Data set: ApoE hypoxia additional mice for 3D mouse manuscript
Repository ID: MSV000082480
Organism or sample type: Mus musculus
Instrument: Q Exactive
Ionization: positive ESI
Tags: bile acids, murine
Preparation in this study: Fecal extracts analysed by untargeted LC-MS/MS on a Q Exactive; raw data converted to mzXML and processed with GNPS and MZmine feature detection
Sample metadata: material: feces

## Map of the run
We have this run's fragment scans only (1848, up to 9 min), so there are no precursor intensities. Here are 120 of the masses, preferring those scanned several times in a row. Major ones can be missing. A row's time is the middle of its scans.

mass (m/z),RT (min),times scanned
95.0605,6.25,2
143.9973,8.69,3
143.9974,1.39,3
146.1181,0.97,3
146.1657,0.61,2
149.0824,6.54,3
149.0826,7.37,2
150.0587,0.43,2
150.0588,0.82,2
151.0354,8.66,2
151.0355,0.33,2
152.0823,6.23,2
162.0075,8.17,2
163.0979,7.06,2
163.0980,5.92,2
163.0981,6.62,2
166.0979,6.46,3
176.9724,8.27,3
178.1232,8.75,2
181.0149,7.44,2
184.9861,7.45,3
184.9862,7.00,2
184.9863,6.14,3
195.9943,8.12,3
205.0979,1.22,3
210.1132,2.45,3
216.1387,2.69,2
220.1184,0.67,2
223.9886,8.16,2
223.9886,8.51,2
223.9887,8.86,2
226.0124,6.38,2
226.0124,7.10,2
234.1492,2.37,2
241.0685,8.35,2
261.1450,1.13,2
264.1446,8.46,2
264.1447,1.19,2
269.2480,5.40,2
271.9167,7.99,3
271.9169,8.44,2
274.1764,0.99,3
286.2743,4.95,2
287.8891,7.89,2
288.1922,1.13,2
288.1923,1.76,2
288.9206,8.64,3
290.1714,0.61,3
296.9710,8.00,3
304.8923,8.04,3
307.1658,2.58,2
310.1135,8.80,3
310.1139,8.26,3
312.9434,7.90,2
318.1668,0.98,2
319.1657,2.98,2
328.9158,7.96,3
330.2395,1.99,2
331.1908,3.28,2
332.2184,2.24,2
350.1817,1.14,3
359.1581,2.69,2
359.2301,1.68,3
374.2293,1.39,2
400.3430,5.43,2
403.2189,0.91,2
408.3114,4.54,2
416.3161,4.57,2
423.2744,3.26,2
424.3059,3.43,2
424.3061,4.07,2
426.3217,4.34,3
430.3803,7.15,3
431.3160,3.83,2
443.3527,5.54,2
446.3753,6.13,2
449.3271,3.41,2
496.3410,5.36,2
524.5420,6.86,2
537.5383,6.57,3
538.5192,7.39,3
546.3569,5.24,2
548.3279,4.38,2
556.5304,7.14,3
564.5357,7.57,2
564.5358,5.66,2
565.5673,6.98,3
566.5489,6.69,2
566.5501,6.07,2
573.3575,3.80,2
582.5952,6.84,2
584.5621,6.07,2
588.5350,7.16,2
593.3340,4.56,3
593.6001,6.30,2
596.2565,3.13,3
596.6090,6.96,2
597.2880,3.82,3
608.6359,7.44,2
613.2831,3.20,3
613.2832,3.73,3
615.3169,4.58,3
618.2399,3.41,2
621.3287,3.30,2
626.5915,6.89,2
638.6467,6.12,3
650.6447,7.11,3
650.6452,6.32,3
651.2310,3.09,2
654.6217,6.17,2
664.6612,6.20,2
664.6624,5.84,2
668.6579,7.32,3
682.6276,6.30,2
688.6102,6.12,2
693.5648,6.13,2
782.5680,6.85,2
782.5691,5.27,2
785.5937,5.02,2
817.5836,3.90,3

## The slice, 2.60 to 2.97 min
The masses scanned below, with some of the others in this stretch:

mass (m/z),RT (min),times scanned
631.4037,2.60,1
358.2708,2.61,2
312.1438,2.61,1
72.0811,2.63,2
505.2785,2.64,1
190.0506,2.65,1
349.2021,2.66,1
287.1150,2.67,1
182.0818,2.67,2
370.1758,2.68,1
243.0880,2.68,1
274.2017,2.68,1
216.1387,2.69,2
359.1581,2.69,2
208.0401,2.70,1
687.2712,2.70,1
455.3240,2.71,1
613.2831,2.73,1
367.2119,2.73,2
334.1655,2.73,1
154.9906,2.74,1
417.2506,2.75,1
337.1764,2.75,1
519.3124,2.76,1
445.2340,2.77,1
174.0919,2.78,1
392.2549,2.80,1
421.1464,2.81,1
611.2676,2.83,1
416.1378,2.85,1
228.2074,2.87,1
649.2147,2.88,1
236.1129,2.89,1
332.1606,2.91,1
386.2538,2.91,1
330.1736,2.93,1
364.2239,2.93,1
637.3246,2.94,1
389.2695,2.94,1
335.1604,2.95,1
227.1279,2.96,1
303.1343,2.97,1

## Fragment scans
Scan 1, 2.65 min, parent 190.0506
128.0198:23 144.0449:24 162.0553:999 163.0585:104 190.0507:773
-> [M+H]+ of C10H7NO3; best candidate, uncertain: Kynurenic acid, O=C(O)c1cc(=O)c2ccccc2[nH]1.
Fragment ions:
  190.0507 = C10H8NO3+ precursor
  162.0553 = C9H8NO2+ loss of CO
Structure candidates for C10H7NO3 [M+H]+, most likely first:
  Kynurenic acid, O=C(O)c1cc(=O)c2ccccc2[nH]1, p=0.55
  8-hydroxy-2-quinolinecarboxylic acid, O=C(O)c1ccc2cccc(O)c2n1, p=0.05
  other, p=0.40

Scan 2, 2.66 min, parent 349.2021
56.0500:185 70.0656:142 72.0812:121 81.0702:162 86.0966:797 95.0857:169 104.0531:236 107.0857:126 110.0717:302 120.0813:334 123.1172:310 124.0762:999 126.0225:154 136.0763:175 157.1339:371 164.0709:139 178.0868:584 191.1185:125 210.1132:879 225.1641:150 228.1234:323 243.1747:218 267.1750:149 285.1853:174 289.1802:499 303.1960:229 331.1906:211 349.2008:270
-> Losses from the precursor: CH2O2 to 303.1960, C2H4O2 to 289.1802, CH2O2 + H2O to 285.1853. Fragments with one fitting formula: 157.1339 C8H17N2O+, 136.0763 C8H10NO+, 124.0762 C7H10NO+, 123.1172 C9H15+, 120.0813 C8H10N+, 110.0717 C5H8N3+, 107.0857 C8H11+, 95.0857 C7H11+, 86.0966 C5H12N+, 81.0702 C6H9+, 72.0812 C4H10N+, 70.0656 C4H8N+, 56.0500 C3H6N+. Commonly read as 136.0763 (tyrosine immonium), 120.0813 (phenylalanine immonium), 110.0717 (histidine immonium), though other structures fit. No confident formula. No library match.

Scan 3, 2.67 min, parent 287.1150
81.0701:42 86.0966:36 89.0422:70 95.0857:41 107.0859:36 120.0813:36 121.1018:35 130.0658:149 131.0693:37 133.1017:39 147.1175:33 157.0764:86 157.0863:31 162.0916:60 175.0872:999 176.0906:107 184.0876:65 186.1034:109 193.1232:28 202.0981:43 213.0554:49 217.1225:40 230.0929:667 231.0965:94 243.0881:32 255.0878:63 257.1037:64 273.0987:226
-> Best ion formula, uncertain: C14H15N4O3+.
Fragment ions:
  273.0987 = C13H13N4O3+ loss of CH2
  257.1037 = C13H13N4O2+ loss of CH2O
  255.0878 = C13H11N4O2+ loss of CH4O
  230.0929 = C12H12N3O2+ loss of C2H3NO
  202.0981 = C11H12N3O+ loss of C3H3NO2
  186.1034 = C11H12N3+
  184.0876 = C11H10N3+
  175.0872 = C10H11N2O+
  162.0916 = C10H12NO+
  157.0764 = C10H9N2+
  130.0658 = C9H8N+
  95.0857 = C7H11+
  81.0701 = C6H9+

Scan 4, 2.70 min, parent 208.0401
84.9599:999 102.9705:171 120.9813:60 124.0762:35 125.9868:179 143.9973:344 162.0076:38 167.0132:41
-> Probably not a sample metabolite as such: calcium adduct ion, CaC7H10N3O2+.

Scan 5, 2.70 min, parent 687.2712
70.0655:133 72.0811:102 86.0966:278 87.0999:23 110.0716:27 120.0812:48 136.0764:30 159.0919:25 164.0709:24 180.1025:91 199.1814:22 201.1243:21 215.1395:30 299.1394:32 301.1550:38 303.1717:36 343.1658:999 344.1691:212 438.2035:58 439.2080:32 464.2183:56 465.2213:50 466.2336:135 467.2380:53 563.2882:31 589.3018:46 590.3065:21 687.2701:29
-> Fragments with one fitting formula: 86.0966 C5H12N+, 72.0811 C4H10N+, 70.0655 C4H8N+. Commonly read as 86.0966 (leucine or isoleucine immonium), though other structures fit. No confident formula. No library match.

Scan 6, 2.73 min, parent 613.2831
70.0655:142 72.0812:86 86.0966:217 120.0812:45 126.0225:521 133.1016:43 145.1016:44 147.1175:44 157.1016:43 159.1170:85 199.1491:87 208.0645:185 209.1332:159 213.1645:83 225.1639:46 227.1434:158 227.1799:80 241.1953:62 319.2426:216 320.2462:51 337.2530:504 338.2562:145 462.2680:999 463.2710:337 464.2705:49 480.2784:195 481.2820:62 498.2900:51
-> Composition C26H49N2O10S2+; not identified further. Likely class: Steroids and steroid derivatives.
Fragment ions:
  241.1953 = C18H25+
  227.1799 = C17H23+
  227.1434 = C16H19O+
  225.1639 = C17H21+
  213.1645 = C16H21+
  208.0645 = C7H14NO4S+
  199.1491 = C15H19+
  159.1170 = C12H15+
  157.1016 = C12H13+
  147.1175 = C11H15+
  145.1016 = C11H13+
  133.1016 = C10H13+
  126.0225 = C2H8NO3S+
  120.0812 = C8H10N+
  86.0966 = C5H12N+
  72.0812 = C4H10N+
  70.0655 = C4H8N+

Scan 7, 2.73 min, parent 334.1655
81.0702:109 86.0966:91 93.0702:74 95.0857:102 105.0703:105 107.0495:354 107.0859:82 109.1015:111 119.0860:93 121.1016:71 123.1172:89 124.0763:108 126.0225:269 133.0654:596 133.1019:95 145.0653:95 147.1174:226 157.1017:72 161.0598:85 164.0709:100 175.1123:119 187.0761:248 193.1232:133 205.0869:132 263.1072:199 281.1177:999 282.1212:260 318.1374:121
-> Best ion formula, uncertain: C18H24NO5+.
Fragment ions:
  281.1177 = C18H17O3+ loss of 2 H2O + NH3
  263.1072 = C18H15O2+
  205.0869 = C12H13O3+
  193.1232 = C12H17O2+
  187.0761 = C12H11O2+
  175.1123 = C12H15O+
  164.0709 = C9H10NO2+
  161.0598 = C10H9O2+
  157.1017 = C12H13+
  147.1174 = C11H15+
  145.0653 = C10H9O+
  133.1019 = C10H13+
  133.0654 = C9H9O+
  124.0763 = C7H10NO+
  123.1172 = C9H15+
  121.1016 = C9H13+
  119.0860 = C9H11+
  109.1015 = C8H13+
  107.0859 = C8H11+
  107.0495 = C7H7O+
  105.0703 = C8H9+
  95.0857 = C7H11+
  93.0702 = C7H9+
  86.0966 = C5H12N+
  81.0702 = C6H9+

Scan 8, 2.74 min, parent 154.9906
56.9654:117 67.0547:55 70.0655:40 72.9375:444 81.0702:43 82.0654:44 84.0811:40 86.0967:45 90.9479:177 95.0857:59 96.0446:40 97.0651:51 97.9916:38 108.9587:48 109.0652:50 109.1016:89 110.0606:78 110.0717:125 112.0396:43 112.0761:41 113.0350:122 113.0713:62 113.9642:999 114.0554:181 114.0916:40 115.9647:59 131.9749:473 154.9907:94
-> Probably not a sample metabolite as such: iron adduct ion, FeC4H7N2O+.

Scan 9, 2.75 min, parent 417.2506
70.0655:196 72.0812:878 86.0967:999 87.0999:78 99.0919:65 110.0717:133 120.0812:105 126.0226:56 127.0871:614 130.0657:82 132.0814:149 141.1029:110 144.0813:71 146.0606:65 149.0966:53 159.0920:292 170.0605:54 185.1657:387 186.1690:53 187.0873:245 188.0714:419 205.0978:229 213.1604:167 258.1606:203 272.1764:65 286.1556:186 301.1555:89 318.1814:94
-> Tentatively CC(C)CC(NC(=O)C(N)C(C)C)C(=O)NC(Cc1c[nH]c2ccccc12)C(=O)O or a related isomer (C22H32N4O4, [M+H]+).
Fragment ions:
  318.1814 = C17H24N3O3+ loss of C5H9NO
  301.1555 = C17H21N2O3+
  286.1556 = C16H20N3O2+
  272.1764 = C16H22N3O+
  258.1606 = C15H20N3O+
  213.1604 = C11H21N2O2+
  205.0978 = C11H13N2O2+
  188.0714 = C11H10NO2+
  187.0873 = C11H11N2O+
  185.1657 = C10H21N2O+
  170.0605 = C11H8NO+
  159.0920 = C10H11N2+
  149.0966 = C10H13O+
  146.0606 = C9H8NO+
  144.0813 = C10H10N+
  141.1029 = C7H13N2O+
  132.0814 = C9H10N+
  130.0657 = C9H8N+
  127.0871 = C6H11N2O+
  120.0812 = C8H10N+
  110.0717 = C5H8N3+
  99.0919 = C5H11N2+
  86.0967 = C5H12N+
  72.0812 = C4H10N+
  70.0655 = C4H8N+
Structure candidates for C22H32N4O4 [M+H]+, most likely first:
  CC(C)CC(NC(=O)C(N)C(C)C)C(=O)NC(Cc1c[nH]c2ccccc12)C(=O)O, p=0.14
  CCC(C)C(NC(=O)C(N)C(C)C)C(=O)NC(Cc1c[nH]c2ccccc12)C(=O)O, p=0.05
  other, p=0.81

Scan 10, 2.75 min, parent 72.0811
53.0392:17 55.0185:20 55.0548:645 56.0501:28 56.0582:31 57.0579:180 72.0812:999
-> Best ion formula, uncertain: C4H10N+.
Fragment ions:
  72.0812 = C4H10N+ precursor
  56.0501 = C3H6N+ loss of CH4
  55.0548 = C4H7+ loss of NH3

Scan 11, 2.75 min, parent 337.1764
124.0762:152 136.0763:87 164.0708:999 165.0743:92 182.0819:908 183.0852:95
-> Best ion formula, uncertain: C17H25N2O5+. Another ion of the same compound would help confirm this.
Fragment ions:
  182.0819 = C9H12NO3+
  164.0708 = C9H10NO2+
  136.0763 = C8H10NO+
  124.0762 = C7H10NO+

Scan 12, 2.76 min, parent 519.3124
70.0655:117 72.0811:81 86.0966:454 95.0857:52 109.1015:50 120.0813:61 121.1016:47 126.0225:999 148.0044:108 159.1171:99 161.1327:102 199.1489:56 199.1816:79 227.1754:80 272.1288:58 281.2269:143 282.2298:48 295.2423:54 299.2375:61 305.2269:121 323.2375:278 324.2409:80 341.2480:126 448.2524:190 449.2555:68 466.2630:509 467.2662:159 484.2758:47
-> Best ion formula, uncertain: C25H47N2O7S+.
Fragment ions:
  484.2758 = C25H42NO6S+ loss of H2O + NH3
  466.2630 = C25H40NO5S+ loss of 2 H2O + NH3
  448.2524 = C25H38NO4S+
  341.2480 = C23H33O2+
  295.2423 = C22H31+
  281.2269 = C21H29+
  272.1288 = C16H18NO3+
  227.1754 = C12H23N2O2+
  199.1816 = C11H23N2O+
  199.1489 = C15H19+
  161.1327 = C12H17+
  159.1171 = C12H15+
  126.0225 = C2H8NO3S+
  121.1016 = C9H13+
  120.0813 = C8H10N+
  109.1015 = C8H13+
  95.0857 = C7H11+
  86.0966 = C5H12N+
  72.0811 = C4H10N+
  70.0655 = C4H8N+
Structure candidates for C25H43NO7S [M+NH4]+, most likely first:
  CC(CC(=O)NCCS(=O)(=O)O)C1CCC2C3C(O)C(O)C4CC(O)CCC4(C)C3CCC12C (in silico), p=0.11
  other, p=0.89

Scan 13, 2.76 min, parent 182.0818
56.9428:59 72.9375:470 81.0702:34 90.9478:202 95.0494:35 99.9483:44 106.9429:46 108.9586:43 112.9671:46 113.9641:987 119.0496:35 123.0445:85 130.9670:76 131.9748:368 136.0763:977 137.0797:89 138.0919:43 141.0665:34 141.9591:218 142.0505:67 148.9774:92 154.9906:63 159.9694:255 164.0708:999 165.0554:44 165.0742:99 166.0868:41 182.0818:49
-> Best ion formula, uncertain: C9H12NO3+. Much of the strong signal is not assigned to this ion.

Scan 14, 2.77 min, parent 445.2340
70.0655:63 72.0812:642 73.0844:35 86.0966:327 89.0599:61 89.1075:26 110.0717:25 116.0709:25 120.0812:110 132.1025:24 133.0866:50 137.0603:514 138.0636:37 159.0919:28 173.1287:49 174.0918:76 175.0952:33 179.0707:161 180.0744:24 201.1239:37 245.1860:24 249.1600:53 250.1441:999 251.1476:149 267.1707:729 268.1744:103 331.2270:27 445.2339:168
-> [M+H]+ of C24H32N2O6; best candidate, uncertain: JBIR-94, COc1cc(CCC(=O)NCCCCNC(=O)CCc2ccc(O)c(OC)c2)ccc1O.
Fragment ions:
  445.2339 = C24H33N2O6+ precursor
  267.1707 = C14H23N2O3+
  250.1441 = C14H20NO3+
  249.1600 = C14H21N2O2+
  179.0707 = C10H11O3+
  174.0918 = C11H12NO+
  173.1287 = C8H17N2O2+
  137.0603 = C8H9O2+
  120.0812 = C8H10N+
  86.0966 = C5H12N+
  72.0812 = C4H10N+
  70.0655 = C4H8N+
Structure candidates for C24H32N2O6 [M+H]+, most likely first:
  JBIR-94, COc1cc(CCC(=O)NCCCCNC(=O)CCc2ccc(O)c(OC)c2)ccc1O, p=0.61
  COc1ccc(CCC(=O)NCCCCNC(=O)CCc2ccc(OC)c(O)c2)cc1O (in silico), p=0.03
  other, p=0.36

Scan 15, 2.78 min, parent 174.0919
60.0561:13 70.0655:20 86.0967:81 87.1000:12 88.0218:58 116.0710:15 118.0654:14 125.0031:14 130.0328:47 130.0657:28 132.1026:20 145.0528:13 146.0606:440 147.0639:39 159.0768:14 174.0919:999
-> Best ion formula, uncertain: C11H12NO+. This spectrum alone may not be enough to confirm it.
Fragment ions:
  174.0919 = C11H12NO+ precursor
  146.0606 = C9H8NO+ loss of C2H4
  130.0657 = C9H8N+ loss of C2H4O
  70.0655 = C4H8N+

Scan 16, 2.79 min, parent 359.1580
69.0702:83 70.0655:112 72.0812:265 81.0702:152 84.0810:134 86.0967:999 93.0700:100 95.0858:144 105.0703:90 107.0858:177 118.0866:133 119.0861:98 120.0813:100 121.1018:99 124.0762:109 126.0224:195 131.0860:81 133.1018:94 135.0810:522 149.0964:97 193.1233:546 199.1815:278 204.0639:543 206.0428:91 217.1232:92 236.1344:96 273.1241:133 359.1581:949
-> Likely formula C17H24N2O5 ([M+Na]+, ion C17H24N2NaO5+). A better scan would help confirm this.
Fragment ions:
  359.1581 = C17H24N2NaO5+ precursor
  273.1241 = C15H17N2O3+
  217.1232 = C14H17O2+
  206.0428 = C8H9NNaO4+
  204.0639 = C9H11NNaO3+
  193.1233 = C12H17O2+
  149.0964 = C10H13O+
  135.0810 = C9H11O+
  133.1018 = C10H13+
  131.0860 = C10H11+
  124.0762 = C7H10NO+
  121.1018 = C9H13+
  120.0813 = C8H10N+
  119.0861 = C9H11+
  118.0866 = C5H12NO2+
  107.0858 = C8H11+
  105.0703 = C8H9+
  95.0858 = C7H11+
  93.0700 = C7H9+
  86.0967 = C5H12N+
  84.0810 = C5H10N+
  81.0702 = C6H9+
  72.0812 = C4H10N+
  70.0655 = C4H8N+
  69.0702 = C5H9+

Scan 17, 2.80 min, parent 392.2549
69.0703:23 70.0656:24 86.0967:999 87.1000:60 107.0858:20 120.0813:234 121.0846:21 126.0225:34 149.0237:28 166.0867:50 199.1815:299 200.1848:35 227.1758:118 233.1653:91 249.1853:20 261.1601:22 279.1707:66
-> Likely formula C21H33N3O4 ([M+H]+, ion C21H34N3O4+).
Fragment ions:
  279.1707 = C15H23N2O3+
  233.1653 = C14H21N2O+
  227.1758 = C12H23N2O2+
  199.1815 = C11H23N2O+
  166.0867 = C9H12NO2+
  120.0813 = C8H10N+
  86.0967 = C5H12N+
Structure candidates for C21H33N3O4 [M+H]+, most likely first:
  Leu-Leu-Phe, CC(C)CC(N)C(=O)NC(CC(C)C)C(=O)NC(Cc1ccccc1)C(=O)O, p=0.14
  Ile-Leu-Phe, CCC(C)C(N)C(=O)NC(CC(C)C)C(=O)NC(Cc1ccccc1)C(=O)O, p=0.05
  Ile-Ile-Phe, CCC(C)C(N)C(=O)NC(C(=O)NC(Cc1ccccc1)C(=O)O)C(C)CC, p=0.04
  Leu-Ile-Phe, CCC(C)C(NC(=O)C(N)CC(C)C)C(=O)NC(Cc1ccccc1)C(=O)O, p=0.03
  other, p=0.74

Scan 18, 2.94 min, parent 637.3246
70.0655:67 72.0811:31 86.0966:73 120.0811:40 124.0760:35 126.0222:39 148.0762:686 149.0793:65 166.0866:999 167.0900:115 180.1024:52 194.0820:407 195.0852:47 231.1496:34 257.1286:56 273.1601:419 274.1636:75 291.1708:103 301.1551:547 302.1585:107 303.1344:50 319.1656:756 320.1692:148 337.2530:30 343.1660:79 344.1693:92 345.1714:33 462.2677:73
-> Best ion formula, uncertain: C34H45N4O8+.
Fragment ions:
  343.1660 = C19H23N2O4+
  319.1656 = C17H23N2O4+
  303.1344 = C16H19N2O4+
  301.1551 = C17H21N2O3+
  291.1708 = C16H23N2O3+
  273.1601 = C16H21N2O2+
  257.1286 = C15H17N2O2+
  194.0820 = C10H12NO3+
  180.1024 = C10H14NO2+
  166.0866 = C9H12NO2+
  148.0762 = C9H10NO+
  86.0966 = C5H12N+
  70.0655 = C4H8N+

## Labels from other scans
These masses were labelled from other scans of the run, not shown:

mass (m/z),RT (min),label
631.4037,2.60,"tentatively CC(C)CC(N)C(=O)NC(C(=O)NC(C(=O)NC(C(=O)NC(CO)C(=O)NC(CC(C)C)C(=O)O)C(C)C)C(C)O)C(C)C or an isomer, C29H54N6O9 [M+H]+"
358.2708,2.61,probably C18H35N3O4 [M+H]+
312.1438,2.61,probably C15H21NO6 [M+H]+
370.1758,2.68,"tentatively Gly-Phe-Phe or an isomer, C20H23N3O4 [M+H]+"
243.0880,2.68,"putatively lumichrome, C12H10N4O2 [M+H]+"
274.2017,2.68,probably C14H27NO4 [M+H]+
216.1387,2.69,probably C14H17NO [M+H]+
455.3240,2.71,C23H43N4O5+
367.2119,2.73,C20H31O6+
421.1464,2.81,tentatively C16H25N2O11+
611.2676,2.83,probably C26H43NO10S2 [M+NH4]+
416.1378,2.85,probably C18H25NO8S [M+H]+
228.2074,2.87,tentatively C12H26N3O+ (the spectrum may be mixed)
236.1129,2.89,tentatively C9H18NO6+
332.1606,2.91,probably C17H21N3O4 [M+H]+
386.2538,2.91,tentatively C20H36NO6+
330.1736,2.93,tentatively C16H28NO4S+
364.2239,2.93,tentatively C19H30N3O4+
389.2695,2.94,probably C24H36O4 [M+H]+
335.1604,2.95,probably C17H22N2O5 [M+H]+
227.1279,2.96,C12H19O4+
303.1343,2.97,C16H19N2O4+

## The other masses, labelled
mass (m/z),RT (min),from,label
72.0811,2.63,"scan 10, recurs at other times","tentatively C4H10N+ (perhaps background, or a peak's tail)"
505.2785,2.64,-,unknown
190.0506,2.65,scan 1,"tentatively Kynurenic acid, C10H7NO3 [M+H]+"
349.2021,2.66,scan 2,unknown
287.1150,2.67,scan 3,tentatively C14H15N4O3+
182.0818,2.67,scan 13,tentatively C9H12NO3+ (the spectrum may be mixed)
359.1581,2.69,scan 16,probably C17H24N2O5 [M+Na]+
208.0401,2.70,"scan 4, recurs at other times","probably a calcium adduct ion (perhaps background, or a peak's tail)"
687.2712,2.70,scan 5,unknown
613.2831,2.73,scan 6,C26H49N2O10S2+
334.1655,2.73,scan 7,tentatively C18H24NO5+
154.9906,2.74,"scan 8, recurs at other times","probably an iron adduct ion (perhaps background, or a peak's tail)"
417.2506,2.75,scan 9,"tentatively CC(C)CC(NC(=O)C(N)C(C)C)C(=O)NC(Cc1c[nH]c2ccccc12)C(=O)O or an isomer, C22H32N4O4 [M+H]+"
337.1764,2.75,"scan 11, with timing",probably [M+H]+ of the molecule that gives 359.1581 (C17H24N2O5)
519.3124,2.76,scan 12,tentatively C25H47N2O7S+
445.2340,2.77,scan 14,"tentatively JBIR-94, C24H32N2O6 [M+H]+"
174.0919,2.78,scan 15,tentatively C11H12NO+
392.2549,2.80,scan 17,probably C21H33N3O4 [M+H]+
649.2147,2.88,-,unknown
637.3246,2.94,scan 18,tentatively C34H45N4O8+

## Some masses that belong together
- At 2.69 min, 2 masses probably come from one molecule, C17H24N2O5: 359.1581 [M+Na]+ and 337.1764 [M+H]+.